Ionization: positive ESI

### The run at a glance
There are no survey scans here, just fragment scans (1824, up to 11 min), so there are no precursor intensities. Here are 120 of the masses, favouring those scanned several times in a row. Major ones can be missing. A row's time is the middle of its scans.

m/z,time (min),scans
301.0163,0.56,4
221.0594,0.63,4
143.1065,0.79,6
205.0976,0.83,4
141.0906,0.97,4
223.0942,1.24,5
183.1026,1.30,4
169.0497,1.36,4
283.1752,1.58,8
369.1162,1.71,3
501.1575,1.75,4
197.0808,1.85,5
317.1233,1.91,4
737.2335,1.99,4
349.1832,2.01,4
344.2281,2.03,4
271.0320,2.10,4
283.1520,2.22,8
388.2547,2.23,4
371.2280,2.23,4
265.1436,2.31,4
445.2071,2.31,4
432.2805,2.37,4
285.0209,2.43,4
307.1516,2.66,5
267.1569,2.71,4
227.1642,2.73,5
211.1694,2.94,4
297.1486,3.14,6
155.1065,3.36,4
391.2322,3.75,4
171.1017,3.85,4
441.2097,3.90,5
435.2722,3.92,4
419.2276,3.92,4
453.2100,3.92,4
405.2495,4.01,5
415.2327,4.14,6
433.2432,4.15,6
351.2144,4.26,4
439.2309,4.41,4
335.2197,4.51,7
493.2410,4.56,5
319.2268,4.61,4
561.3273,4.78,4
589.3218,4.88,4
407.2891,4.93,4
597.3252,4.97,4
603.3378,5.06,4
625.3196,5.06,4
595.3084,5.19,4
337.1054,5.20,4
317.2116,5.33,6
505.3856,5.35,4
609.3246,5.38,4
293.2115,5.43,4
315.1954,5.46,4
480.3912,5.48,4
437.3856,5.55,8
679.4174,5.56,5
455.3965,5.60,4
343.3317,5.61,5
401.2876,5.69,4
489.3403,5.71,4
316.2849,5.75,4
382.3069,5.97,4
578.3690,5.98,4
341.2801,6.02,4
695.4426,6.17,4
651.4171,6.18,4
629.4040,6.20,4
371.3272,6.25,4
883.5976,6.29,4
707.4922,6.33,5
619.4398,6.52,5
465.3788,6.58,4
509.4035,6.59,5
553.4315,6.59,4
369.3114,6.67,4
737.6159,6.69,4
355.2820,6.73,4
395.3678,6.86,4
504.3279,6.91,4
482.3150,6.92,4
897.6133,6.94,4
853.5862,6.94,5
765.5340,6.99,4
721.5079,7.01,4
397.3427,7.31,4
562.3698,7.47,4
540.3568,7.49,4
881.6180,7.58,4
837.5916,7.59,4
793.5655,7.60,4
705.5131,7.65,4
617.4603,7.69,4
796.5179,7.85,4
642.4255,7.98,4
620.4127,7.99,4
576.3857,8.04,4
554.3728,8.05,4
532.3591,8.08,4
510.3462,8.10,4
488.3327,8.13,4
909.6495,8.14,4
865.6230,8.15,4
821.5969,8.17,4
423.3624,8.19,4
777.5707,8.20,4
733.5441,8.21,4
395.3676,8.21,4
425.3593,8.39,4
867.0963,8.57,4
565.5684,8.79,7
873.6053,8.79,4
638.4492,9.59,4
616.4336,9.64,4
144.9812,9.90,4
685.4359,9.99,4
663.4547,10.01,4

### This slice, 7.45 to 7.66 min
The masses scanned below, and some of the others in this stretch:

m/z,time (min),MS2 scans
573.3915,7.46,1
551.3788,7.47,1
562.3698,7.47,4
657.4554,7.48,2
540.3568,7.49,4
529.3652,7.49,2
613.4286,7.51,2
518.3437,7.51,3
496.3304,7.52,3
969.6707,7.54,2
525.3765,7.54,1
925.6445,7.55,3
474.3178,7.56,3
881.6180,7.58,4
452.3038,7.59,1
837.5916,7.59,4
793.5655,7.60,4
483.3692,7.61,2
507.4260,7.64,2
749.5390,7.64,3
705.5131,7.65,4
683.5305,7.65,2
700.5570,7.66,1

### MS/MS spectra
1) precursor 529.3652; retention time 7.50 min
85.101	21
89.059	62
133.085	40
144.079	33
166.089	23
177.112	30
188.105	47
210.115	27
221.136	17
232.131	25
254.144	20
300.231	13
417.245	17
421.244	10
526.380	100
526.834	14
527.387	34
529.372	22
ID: Fragments with one fitting formula: 89.059 C4H9O2+, 85.101 C6H13+. Formula: undetermined. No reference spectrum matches.

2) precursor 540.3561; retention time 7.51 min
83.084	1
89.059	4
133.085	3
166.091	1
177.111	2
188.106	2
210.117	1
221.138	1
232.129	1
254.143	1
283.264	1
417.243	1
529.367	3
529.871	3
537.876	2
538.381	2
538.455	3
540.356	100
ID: Fragments with one fitting formula: 89.059 C4H9O2+. Formula: undetermined. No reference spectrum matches.

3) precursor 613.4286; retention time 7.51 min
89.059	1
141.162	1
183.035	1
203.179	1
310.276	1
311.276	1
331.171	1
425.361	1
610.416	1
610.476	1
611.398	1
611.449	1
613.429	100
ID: Best ion formula, uncertain: C32H62NaO9+. A better scan would help confirm this.

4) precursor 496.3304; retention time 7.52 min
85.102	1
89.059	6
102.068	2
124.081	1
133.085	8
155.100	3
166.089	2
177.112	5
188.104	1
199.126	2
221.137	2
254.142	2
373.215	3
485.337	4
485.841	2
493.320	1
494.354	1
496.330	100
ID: Fragments with one fitting formula: 89.059 C4H9O2+, 85.102 C6H13+. Formula: undetermined. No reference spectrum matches.

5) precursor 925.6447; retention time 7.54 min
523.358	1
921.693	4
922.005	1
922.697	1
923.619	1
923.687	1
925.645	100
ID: Best ion formula, uncertain: C46H94NaO16+. This ion alone may not settle the call.

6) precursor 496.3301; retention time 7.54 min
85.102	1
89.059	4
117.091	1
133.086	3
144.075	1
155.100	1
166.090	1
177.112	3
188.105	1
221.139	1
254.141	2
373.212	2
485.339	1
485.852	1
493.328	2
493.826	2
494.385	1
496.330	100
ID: Fragments with one fitting formula: 133.086 C6H13O3+, 117.091 C6H13O2+, 85.102 C6H13+. Formula: undetermined. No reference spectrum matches.

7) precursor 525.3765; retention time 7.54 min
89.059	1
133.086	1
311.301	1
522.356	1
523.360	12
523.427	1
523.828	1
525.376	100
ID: C28H54NaO7+; most likely C28H54O7 as [M+Na]+. No structure assigned.

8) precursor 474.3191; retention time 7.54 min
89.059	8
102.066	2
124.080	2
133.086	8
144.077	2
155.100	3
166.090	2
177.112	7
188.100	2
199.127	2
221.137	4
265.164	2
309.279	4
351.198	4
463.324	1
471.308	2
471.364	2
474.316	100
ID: Fragments with one fitting formula: 133.086 C6H13O3+, 89.059 C4H9O2+. Formula: undetermined. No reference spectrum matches.

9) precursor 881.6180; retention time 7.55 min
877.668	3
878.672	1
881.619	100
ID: Best ion formula, uncertain: C44H90NaO15+. This ion alone may not settle the call.

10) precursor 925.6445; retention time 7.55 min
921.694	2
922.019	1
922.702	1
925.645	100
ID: Best ion formula, uncertain: C46H94NaO16+. This ion alone may not settle the call.

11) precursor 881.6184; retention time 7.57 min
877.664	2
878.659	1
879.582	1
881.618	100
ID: Best ion formula, uncertain: C44H90NaO15+. This ion alone may not settle the call.

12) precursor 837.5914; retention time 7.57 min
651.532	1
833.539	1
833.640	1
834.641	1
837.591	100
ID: Best ion formula, uncertain: C42H86NaO14+. This ion alone may not settle the call.

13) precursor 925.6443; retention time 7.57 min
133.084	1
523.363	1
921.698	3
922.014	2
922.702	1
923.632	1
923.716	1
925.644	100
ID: Best ion formula, uncertain: C46H94NaO16+. This ion alone may not settle the call.

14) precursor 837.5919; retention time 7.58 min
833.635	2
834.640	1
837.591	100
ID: Best ion formula, uncertain: C42H86NaO14+. This ion alone may not settle the call.

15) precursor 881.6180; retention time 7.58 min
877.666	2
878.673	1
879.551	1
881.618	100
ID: Best ion formula, uncertain: C44H90NaO15+. This ion alone may not settle the call.

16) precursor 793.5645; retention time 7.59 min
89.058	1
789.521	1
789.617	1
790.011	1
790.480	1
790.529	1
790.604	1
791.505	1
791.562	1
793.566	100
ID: Best ion formula, uncertain: C40H82NaO13+. This ion alone may not settle the call.

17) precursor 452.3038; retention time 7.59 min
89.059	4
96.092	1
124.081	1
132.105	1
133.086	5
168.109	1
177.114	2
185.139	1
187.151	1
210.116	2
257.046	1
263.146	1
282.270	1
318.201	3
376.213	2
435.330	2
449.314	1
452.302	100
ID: Fragments with one fitting formula: 133.086 C6H13O3+, 89.059 C4H9O2+. Candidate ion formulas, none certain: C22H46NO6S+, score 0.11. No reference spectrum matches.

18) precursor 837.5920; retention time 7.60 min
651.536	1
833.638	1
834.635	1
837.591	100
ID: Best ion formula, uncertain: C42H86NaO14+. This ion alone may not settle the call.

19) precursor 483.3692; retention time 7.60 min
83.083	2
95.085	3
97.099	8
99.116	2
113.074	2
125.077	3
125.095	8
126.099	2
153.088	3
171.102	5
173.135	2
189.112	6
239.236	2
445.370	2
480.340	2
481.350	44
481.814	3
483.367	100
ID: Best ion formula, uncertain: C28H51O6+. A better scan would help confirm this.

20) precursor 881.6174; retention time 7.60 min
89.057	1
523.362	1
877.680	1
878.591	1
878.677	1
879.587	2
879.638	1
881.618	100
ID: Best ion formula, uncertain: C44H90NaO15+. This ion alone may not settle the call.

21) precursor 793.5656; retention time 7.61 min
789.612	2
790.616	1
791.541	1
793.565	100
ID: Best ion formula, uncertain: C40H82NaO13+. This ion alone may not settle the call.

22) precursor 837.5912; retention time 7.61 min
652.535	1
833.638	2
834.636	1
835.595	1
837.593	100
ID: Best ion formula, uncertain: C42H86NaO14+. This ion alone may not settle the call.

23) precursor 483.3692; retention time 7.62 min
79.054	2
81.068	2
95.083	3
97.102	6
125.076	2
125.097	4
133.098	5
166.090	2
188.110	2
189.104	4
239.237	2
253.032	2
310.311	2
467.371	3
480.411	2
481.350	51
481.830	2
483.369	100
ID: Best ion formula, uncertain: C28H51O6+. A better scan would help confirm this.

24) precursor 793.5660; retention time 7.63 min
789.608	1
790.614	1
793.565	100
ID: Best ion formula, uncertain: C40H82NaO13+. This ion alone may not settle the call.

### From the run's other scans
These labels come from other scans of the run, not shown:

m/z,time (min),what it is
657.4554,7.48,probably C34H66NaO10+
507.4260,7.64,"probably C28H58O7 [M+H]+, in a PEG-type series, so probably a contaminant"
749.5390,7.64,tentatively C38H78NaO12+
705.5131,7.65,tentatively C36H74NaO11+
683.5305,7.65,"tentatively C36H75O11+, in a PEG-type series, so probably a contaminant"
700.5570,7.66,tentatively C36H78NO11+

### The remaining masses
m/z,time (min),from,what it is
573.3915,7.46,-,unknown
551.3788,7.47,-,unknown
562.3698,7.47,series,"likely a PEG-type polymer or detergent, in a series 44.026 Da apart in neutral mass"
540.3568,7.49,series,"likely a PEG-type polymer or detergent, in a series 44.026 Da apart in neutral mass"
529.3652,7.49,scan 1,unknown
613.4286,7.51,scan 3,tentatively C32H62NaO9+
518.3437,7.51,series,"likely a PEG-type polymer or detergent, in a series 44.026 Da apart in neutral mass"
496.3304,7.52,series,"likely a PEG-type polymer or detergent, in a series 44.026 Da apart in neutral mass"
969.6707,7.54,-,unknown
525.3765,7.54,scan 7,probably C28H54O7 [M+Na]+
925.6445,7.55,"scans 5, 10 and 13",tentatively C46H94NaO16+
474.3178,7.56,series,"likely a PEG-type polymer or detergent, in a series 44.026 Da apart in neutral mass"
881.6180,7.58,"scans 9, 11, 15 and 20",tentatively C44H90NaO15+
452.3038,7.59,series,"likely a PEG-type polymer or detergent, in a series 44.026 Da apart in neutral mass"
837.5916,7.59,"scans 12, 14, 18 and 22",tentatively C42H86NaO14+
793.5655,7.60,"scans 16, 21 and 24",tentatively C40H82NaO13+
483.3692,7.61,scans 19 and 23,tentatively C28H51O6+